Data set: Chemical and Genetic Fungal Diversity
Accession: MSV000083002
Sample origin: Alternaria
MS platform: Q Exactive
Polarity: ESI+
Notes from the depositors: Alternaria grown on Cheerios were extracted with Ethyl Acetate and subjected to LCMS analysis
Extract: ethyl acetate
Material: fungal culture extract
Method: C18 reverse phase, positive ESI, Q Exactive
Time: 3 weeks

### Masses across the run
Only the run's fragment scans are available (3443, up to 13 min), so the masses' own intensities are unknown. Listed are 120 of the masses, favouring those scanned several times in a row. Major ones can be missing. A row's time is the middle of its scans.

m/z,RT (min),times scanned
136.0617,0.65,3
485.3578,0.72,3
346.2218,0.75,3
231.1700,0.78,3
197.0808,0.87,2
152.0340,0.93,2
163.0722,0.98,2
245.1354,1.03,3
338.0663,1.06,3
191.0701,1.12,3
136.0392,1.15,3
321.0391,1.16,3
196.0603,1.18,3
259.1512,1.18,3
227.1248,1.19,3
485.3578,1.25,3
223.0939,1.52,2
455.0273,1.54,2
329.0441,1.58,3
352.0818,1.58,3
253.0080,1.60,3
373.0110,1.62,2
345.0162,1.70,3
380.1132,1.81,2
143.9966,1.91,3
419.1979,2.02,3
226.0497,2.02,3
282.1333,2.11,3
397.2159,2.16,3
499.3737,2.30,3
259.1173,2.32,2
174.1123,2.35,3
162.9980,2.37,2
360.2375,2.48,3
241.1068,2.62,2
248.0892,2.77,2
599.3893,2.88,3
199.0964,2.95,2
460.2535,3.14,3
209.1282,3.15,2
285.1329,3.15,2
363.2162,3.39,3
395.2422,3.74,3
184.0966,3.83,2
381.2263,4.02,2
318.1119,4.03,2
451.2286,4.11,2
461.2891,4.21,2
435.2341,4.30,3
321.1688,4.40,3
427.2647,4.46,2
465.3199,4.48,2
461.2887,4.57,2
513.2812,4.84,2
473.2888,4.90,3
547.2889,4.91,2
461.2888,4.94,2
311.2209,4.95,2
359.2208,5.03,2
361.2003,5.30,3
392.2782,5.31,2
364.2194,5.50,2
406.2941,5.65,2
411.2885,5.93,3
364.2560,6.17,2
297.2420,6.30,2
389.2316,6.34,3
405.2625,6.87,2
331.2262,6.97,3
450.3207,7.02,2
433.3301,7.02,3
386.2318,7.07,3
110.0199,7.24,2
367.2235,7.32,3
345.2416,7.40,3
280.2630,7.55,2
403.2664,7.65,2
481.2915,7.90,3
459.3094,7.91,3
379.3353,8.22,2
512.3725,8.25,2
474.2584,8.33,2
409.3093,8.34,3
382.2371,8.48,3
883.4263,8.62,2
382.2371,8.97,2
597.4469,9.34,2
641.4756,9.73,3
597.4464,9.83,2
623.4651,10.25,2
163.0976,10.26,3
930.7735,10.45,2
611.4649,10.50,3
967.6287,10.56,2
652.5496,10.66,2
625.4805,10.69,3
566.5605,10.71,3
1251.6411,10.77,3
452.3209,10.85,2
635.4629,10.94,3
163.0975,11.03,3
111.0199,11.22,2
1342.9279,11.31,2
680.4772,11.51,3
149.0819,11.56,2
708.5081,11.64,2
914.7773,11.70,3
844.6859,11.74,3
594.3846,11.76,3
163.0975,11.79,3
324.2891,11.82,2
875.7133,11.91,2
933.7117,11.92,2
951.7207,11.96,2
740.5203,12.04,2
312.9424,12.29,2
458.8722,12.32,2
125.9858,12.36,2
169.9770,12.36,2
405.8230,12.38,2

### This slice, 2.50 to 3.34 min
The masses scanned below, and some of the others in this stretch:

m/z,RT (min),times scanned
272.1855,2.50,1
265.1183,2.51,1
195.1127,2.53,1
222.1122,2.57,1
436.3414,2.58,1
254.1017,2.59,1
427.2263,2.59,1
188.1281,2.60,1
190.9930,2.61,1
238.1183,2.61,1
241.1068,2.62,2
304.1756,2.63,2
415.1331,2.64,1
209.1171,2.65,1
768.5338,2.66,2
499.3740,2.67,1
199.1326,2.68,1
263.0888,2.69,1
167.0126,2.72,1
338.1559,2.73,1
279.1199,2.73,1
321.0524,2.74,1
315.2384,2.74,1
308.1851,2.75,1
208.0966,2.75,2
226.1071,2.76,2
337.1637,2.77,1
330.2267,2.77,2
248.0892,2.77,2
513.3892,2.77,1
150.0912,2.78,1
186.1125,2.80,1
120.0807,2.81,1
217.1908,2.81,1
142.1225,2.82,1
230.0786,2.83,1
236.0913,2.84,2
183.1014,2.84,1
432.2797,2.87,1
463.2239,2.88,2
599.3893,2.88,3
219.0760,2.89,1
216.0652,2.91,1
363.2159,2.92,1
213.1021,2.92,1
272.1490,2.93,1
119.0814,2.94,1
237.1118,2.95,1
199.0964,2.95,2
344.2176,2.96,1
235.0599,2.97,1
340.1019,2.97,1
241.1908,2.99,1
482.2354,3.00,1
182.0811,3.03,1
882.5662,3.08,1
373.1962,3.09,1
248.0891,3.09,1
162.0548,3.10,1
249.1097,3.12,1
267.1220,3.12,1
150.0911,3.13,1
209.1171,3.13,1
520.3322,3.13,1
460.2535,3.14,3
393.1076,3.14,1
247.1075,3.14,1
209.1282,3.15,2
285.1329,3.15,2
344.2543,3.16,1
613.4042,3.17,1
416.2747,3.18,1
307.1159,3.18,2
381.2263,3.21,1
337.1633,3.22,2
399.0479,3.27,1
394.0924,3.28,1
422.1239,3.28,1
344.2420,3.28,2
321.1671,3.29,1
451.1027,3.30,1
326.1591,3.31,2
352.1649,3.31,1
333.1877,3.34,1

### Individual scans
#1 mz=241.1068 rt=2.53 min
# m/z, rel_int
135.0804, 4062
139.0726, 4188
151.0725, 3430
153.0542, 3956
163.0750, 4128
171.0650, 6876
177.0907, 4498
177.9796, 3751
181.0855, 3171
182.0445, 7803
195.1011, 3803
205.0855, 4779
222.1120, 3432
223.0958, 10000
Likely formula C12H16O5 ([M+H]+, ion C12H17O5+). Estimated probability 0.94.

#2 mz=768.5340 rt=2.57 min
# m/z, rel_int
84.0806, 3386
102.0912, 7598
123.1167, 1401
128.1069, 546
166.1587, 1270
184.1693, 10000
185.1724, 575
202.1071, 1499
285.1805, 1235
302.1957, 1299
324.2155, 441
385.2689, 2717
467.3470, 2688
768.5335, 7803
By mass alone: 166.1587 C11H20N+, 128.1069 C7H14NO+, 123.1167 C9H15+, 102.0912 C5H12NO+, 84.0806 C5H10N+. Commonly read as 84.0806 (lysine or pipecolate immonium), though other structures fit. Formula: undetermined. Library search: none.

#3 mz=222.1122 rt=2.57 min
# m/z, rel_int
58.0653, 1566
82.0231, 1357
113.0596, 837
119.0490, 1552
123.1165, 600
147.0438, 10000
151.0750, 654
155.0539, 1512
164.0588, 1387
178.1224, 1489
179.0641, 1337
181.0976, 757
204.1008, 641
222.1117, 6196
Neutral losses: CO2 to 178.1224. Likely formula C12H15NO3 ([M+H]+, ion C12H16NO3+). Estimated probability 0.83.

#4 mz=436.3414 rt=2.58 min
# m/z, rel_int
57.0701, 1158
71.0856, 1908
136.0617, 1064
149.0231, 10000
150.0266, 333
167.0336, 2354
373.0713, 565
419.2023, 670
Likely formula C26H42O4 ([M+NH4]+, ion C26H46NO4+). Estimated probability 0.94.

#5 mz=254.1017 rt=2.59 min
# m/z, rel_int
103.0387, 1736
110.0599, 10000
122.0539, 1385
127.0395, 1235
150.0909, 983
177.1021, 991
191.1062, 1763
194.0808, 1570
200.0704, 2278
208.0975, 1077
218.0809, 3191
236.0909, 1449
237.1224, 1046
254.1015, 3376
Likely formula C12H15NO5 ([M+H]+, ion C12H16NO5+). Estimated probability 0.93.

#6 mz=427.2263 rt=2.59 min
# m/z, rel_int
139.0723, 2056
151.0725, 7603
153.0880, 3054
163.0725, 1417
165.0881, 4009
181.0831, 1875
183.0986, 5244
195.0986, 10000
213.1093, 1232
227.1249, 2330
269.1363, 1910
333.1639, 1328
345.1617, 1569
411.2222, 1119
Formula: undetermined. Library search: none.

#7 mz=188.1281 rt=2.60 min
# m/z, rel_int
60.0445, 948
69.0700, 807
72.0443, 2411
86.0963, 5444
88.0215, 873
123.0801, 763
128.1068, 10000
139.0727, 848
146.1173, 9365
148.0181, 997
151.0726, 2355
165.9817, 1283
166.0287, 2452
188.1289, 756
Composition C9H18NO3+; not identified further. Estimated probability 1.00. Class: Carboxylic acids and derivatives. May be an in-source fragment.

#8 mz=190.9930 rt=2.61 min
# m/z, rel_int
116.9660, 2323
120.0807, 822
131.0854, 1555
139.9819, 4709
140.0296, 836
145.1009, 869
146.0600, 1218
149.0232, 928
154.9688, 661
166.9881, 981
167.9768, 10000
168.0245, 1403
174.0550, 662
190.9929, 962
Likely inorganic or metal-containing ion. Estimated probability 0.80.

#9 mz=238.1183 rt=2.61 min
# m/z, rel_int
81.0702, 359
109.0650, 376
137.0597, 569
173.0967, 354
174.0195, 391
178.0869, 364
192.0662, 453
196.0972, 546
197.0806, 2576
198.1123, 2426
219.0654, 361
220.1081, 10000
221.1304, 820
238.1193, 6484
Neutral losses: H2O to 220.1081. Tentative composition C11H16N3O3+. This scan alone may not settle the call. Estimated probability 0.76.

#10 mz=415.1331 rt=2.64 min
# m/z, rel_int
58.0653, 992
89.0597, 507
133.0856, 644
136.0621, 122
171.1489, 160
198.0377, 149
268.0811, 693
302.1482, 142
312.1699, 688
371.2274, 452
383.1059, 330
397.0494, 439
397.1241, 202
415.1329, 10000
Neutral losses: CH4O to 383.1059. [M+Na]+ of C16H20N6O6; best candidate, uncertain: COC(=O)NC(C(=O)OC)C(O)Cc1c(C)nc2n(C)c3nc[nH]c3c(=O)n12. This ion alone may not settle the call. Estimated probability 0.60.

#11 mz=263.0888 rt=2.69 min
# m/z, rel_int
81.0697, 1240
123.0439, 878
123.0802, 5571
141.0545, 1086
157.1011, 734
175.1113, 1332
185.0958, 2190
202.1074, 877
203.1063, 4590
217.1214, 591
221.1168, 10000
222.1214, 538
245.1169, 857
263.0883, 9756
Elutes with scan 1, and together they fit one molecule, C12H16O5, as [M+H]+ there and [M+Na]+ here. That would make the ion C12H16NaO5+.

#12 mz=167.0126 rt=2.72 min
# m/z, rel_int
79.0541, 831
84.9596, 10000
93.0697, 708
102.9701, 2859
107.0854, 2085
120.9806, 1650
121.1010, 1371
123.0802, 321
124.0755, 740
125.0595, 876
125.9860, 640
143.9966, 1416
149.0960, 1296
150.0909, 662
Probably not a sample metabolite as such: calcium adduct ion, CaC5H7N2O2+. This scan alone may not settle the call. Estimated probability 0.87.

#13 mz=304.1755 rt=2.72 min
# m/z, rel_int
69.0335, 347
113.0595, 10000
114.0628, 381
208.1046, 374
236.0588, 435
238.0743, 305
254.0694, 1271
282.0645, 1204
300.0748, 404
[M+NH4]+ of C14H22O6; best candidate, uncertain: C=C(C)C(=O)OCCOCCOCCOC(=O)C(=C)C. Estimated probability 0.64. Class: Carboxylic acids and derivatives.
Structure candidates for C14H22O6 [M+NH4]+, most likely first:
  C=C(C)C(=O)OCCOCCOCCOC(=O)C(=C)C, p=0.64
  something else, p=0.36

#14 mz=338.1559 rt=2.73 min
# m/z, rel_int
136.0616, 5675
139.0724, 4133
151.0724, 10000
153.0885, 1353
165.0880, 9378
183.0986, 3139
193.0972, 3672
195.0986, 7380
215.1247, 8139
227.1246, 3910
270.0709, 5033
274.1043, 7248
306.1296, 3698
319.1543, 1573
Neutral losses: CH4O to 306.1296. Tentative composition C15H25NNaO6+. This scan alone may not settle the call. Estimated probability 0.52.

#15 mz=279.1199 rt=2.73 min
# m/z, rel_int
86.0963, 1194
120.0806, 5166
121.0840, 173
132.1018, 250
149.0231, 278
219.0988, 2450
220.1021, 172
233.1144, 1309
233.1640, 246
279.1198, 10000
Neutral losses: CH2O2 to 233.1144, C2H4O2 to 219.0988. By mass alone: 120.0806 C8H10N+, 86.0963 C5H12N+. Commonly read as 120.0806 (phenylalanine immonium), 86.0963 (leucine or isoleucine immonium), though other structures fit. Formula: undetermined. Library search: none.

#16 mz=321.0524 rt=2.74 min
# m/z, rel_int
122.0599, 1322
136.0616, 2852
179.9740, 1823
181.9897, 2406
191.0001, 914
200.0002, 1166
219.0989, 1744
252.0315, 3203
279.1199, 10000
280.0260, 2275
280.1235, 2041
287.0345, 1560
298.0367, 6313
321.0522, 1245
Probably not a sample metabolite as such: iron adduct ion, FeC13H17N2O4+. This scan alone may not settle the call. Estimated probability 0.71.

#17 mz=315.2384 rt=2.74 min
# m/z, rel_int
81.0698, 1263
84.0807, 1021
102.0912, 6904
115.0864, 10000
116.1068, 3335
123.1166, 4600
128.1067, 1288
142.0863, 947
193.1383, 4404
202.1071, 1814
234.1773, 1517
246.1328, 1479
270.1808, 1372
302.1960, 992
Neutral losses: C2H7N to 270.1808. By mass alone: 128.1067 C7H14NO+, 116.1068 C6H14NO+, 115.0864 C5H11N2O+, 102.0912 C5H12NO+, 81.0698 C6H9+. Formula candidates: C15H31N4O3+, score 0.21. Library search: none.

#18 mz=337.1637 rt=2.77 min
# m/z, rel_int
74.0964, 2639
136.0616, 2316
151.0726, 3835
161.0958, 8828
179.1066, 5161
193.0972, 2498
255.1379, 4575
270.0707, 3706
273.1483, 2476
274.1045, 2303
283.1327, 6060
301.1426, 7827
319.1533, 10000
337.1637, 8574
Neutral losses: H2O to 319.1533, 2 H2O to 301.1426, 3 H2O to 283.1327, CH2O2 + H2O to 273.1483. By mass alone: 136.0616 C5H6N5+, 74.0964 C4H12N+. Commonly read as 136.0616 (protonated adenine), though other structures fit. Formula: undetermined. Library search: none.

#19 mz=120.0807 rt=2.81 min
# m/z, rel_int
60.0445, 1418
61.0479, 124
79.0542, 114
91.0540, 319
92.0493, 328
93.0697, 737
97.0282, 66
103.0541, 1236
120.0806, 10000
Neutral losses: NH3 to 103.0541, HCN to 93.0697, C2H4 to 92.0493. Composition C8H10N+; not identified further. May be an in-source fragment. Estimated probability 1.00.

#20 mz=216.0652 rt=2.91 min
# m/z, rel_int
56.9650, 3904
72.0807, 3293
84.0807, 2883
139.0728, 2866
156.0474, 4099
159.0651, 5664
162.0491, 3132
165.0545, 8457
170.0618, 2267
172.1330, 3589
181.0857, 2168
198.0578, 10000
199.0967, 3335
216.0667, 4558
By mass alone: 72.0807 C4H10N+. Formula: undetermined. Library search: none.

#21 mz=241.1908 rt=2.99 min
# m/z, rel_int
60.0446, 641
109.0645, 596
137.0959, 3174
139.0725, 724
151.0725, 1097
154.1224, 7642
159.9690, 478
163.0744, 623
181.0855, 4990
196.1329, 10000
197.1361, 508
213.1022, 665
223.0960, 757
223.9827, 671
Neutral losses: C2H7N to 196.1329. Likely formula C13H21NO2 ([M+NH4]+, ion C13H25N2O2+). Estimated probability 0.73.

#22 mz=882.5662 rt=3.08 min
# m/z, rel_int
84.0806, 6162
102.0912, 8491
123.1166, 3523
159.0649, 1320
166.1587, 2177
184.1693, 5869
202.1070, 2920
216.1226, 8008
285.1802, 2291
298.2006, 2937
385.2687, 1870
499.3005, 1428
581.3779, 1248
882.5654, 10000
By mass alone: 166.1587 C11H20N+, 159.0649 C7H11O4+, 123.1166 C9H15+, 102.0912 C5H12NO+, 84.0806 C5H10N+. Commonly read as 84.0806 (lysine or pipecolate immonium), though other structures fit. Formula: undetermined. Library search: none.

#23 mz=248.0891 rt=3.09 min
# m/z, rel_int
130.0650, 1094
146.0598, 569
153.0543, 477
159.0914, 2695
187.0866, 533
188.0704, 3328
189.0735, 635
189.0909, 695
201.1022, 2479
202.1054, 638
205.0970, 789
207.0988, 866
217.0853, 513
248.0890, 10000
Tentative composition C11H15NNaO4+. This scan alone may not settle the call.

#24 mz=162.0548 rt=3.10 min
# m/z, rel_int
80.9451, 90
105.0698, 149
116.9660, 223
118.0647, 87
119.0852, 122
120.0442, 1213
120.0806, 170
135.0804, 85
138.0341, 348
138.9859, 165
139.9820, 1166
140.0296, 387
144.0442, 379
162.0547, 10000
Neutral losses: H2O to 144.0442, C2H2O to 120.0442. Likely formula C9H7NO2 ([M+H]+, ion C9H8NO2+).

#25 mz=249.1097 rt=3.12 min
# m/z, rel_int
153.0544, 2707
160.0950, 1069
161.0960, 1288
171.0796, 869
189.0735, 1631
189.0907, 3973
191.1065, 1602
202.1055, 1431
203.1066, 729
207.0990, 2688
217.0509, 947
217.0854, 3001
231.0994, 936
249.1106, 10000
Neutral losses: H2O to 231.0994, C2H2O to 207.0990. Likely formula C12H18O4 ([M+Na]+, ion C12H18NaO4+). This ion alone may not settle the call. Estimated probability 0.86.

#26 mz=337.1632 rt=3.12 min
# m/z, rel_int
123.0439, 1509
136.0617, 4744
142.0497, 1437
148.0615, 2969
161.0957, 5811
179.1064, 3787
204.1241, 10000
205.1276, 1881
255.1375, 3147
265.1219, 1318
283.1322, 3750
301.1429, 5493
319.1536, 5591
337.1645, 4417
Neutral losses: H2O to 319.1536, 2 H2O to 301.1429, 3 H2O to 283.1322. Likely formula C18H24O6 ([M+H]+, ion C18H25O6+). This scan alone may not settle the call. Estimated probability 0.83.

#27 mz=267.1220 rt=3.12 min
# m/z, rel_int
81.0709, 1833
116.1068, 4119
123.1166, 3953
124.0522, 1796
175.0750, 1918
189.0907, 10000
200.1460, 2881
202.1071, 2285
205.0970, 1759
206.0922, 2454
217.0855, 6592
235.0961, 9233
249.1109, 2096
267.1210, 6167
Neutral losses: H2O to 249.1109, CH4O to 235.0961. Likely formula C14H18O5 ([M+H]+, ion C14H19O5+). Estimated probability 0.81.

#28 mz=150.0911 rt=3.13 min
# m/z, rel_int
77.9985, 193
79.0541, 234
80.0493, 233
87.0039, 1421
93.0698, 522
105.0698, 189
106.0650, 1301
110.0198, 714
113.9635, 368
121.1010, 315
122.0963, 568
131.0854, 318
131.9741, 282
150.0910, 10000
Neutral losses: CO to 122.0963, CH3NO to 105.0698. Composition C9H12NO+; not identified further. Estimated probability 0.97.

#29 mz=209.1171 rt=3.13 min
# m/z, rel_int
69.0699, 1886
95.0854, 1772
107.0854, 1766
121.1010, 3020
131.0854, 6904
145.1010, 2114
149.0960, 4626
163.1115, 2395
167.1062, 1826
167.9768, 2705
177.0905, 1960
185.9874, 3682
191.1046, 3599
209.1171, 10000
Neutral losses: CH4O to 177.0905, CH2O2 to 163.1115, C2H4O2 to 149.0960, CH2O2 + H2O to 145.1010. By mass alone: 163.1115 C11H15O+, 149.0960 C10H13O+, 145.1010 C11H13+, 131.0854 C10H11+, 69.0699 C5H9+. Formula: undetermined. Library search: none.

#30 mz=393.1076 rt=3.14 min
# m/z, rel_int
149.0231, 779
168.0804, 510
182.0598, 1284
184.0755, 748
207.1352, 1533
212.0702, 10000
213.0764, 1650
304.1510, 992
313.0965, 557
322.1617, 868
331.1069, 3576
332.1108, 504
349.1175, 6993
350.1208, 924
Neutral losses: CO2 to 349.1175. Tentative composition C21H17N2O6+. Estimated probability 0.59.

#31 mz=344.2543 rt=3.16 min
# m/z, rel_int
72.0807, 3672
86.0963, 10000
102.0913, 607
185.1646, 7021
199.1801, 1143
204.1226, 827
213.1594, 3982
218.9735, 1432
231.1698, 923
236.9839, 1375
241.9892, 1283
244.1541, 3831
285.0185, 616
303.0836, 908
Likely formula C17H33N3O4 ([M+H]+, ion C17H34N3O4+). Estimated probability 0.94.
Structure candidates for C17H33N3O4 [M+H]+, most likely first:
  Val-Ile-Ile, CCC(C)C(NC(=O)C(NC(=O)C(N)C(C)C)C(C)CC)C(=O)O, p=0.06
  Val-Ile-Leu, CCC(C)C(NC(=O)C(N)C(C)C)C(=O)NC(CC(C)C)C(=O)O, p=0.04
  Val-Leu-Ile, CCC(C)C(NC(=O)C(CC(C)C)NC(=O)C(N)C(C)C)C(=O)O, p=0.03
  something else, p=0.87

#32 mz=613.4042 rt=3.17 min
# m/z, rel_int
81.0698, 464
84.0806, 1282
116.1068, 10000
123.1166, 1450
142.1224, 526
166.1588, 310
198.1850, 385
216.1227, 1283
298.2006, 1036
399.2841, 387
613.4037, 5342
Likely formula C32H56N2O9 ([M+H]+, ion C32H57N2O9+). Estimated probability 0.78.

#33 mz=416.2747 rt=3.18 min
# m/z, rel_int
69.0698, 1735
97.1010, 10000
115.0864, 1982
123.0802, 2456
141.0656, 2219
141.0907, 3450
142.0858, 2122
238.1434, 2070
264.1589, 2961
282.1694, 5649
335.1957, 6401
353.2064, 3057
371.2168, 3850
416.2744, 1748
Neutral losses: C2H7N to 371.2168. By mass alone: 142.0858 C7H12NO2+, 141.0907 C8H13O2+, 141.0656 C6H9N2O2+, 123.0802 C8H11O+, 97.1010 C7H13+. Formula candidates: C20H38N3O6+, score 0.53. Top candidate: [M+H]+ of C20H37N3O6. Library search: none.

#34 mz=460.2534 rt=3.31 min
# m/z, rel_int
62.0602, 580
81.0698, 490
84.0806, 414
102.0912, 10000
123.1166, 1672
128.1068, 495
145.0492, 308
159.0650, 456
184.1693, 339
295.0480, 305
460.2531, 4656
Likely formula C22H37NO9 ([M+H]+, ion C22H38NO9+). This scan alone may not settle the call. Estimated probability 0.72.
Structure candidates for C22H37NO9 [M+H]+, most likely first:
  COC(=O)CCC(=O)OCCOC(=O)CCC(=O)OCCN1C(C)(C)CC(O)CC1(C)C (in silico), p=0.13
  something else, p=0.87

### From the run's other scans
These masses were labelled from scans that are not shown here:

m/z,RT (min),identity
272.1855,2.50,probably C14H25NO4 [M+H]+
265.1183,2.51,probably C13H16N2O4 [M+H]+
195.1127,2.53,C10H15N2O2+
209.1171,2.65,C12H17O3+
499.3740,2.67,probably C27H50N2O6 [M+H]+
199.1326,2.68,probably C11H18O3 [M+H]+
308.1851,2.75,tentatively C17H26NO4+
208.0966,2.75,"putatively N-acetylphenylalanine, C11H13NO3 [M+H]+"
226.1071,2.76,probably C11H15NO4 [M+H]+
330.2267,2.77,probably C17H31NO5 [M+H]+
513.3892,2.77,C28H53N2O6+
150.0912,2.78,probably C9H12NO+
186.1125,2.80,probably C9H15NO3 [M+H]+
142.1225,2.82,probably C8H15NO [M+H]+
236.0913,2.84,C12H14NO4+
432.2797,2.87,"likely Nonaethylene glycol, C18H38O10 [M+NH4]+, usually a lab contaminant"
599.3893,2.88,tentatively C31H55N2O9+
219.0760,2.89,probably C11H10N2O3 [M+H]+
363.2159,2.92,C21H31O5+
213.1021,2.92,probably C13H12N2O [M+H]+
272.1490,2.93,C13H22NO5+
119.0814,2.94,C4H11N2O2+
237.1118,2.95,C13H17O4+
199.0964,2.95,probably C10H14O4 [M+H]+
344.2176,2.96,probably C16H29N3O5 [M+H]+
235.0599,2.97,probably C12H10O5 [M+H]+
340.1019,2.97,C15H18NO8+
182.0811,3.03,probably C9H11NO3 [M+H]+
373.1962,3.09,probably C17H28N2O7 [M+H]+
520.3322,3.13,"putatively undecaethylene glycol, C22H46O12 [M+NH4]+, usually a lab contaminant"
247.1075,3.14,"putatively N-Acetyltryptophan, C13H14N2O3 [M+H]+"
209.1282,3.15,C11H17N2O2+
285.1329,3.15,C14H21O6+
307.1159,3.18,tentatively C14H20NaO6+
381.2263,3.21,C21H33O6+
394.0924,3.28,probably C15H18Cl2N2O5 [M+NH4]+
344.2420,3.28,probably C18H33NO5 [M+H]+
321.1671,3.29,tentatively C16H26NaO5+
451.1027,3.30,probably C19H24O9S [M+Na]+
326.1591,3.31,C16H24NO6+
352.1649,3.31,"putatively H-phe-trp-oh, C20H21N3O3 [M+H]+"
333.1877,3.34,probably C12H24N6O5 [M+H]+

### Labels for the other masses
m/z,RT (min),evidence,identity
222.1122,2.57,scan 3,probably C12H15NO3 [M+H]+
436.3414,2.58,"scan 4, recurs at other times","probably C26H42O4 [M+NH4]+ (perhaps background, or a peak's tail)"
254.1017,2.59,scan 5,probably C12H15NO5 [M+H]+
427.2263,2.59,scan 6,unlabelled
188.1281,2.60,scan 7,C9H18NO3+
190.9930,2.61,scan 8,probably an inorganic or metal-containing ion
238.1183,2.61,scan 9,tentatively C11H16N3O3+
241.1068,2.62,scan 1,probably C12H16O5 [M+H]+
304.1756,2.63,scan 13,"tentatively C=C(C)C(=O)OCCOCCOCCOC(=O)C(=C)C, C14H22O6 [M+NH4]+, usually a lab contaminant"
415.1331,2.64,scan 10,"tentatively COC(=O)NC(C(=O)OC)C(O)Cc1c(C)nc2n(C)c3nc[nH]c3c(=O)n12, C16H20N6O6 [M+Na]+"
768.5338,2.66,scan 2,unlabelled
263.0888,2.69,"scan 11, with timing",probably [M+Na]+ of the molecule that gives 241.1068 (C12H16O5)
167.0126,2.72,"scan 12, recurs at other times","probably a calcium adduct ion (perhaps background, or a peak's tail)"
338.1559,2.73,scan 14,tentatively C15H25NNaO6+
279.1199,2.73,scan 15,unlabelled
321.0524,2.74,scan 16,probably an iron adduct ion
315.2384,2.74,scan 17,unlabelled
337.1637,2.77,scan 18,unlabelled
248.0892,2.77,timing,probably [M+Na]+ of the molecule that gives 226.1071 (C11H15NO4)
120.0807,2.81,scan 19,C8H10N+
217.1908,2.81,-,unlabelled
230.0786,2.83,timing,probably [M+Na]+ of the molecule that gives 208.0966 (putatively N-acetylphenylalanine)
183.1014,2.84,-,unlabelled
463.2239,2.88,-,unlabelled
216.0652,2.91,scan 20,unlabelled
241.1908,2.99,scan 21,probably C13H21NO2 [M+NH4]+
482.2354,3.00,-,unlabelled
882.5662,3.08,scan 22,unlabelled
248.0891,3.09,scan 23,tentatively C11H15NNaO4+
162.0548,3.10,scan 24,probably C9H7NO2 [M+H]+
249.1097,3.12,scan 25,probably C12H18O4 [M+Na]+
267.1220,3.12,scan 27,probably C14H18O5 [M+H]+
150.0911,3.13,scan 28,C9H12NO+
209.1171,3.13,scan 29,unlabelled
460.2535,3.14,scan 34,probably C22H37NO9 [M+H]+
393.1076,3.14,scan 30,tentatively C21H17N2O6+
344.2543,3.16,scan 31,probably C17H33N3O4 [M+H]+
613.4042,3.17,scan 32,probably C32H56N2O9 [M+H]+
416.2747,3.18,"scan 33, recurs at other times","unlabelled (perhaps background, or a peak's tail)"
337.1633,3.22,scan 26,probably C18H24O6 [M+H]+
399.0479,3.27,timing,probably [M+Na]+ of the molecule that gives 394.0924 (C15H18Cl2N2O5)
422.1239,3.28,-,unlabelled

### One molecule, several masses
- At 2.62 min, 2 masses probably come from one molecule, C12H16O5: 241.1068 [M+H]+ and 263.0888 [M+Na]+.
- At 2.75 min, 2 masses probably come from one molecule, putatively N-acetylphenylalanine (C11H13NO3): 208.0966 [M+H]+ and 230.0786 [M+Na]+.
- At 2.76 min, 2 masses probably come from one molecule, C11H15NO4: 226.1071 [M+H]+ and 248.0892 [M+Na]+.
- At 3.28 min, 2 masses probably come from one molecule, C15H18Cl2N2O5: 394.0924 [M+NH4]+ and 399.0479 [M+Na]+.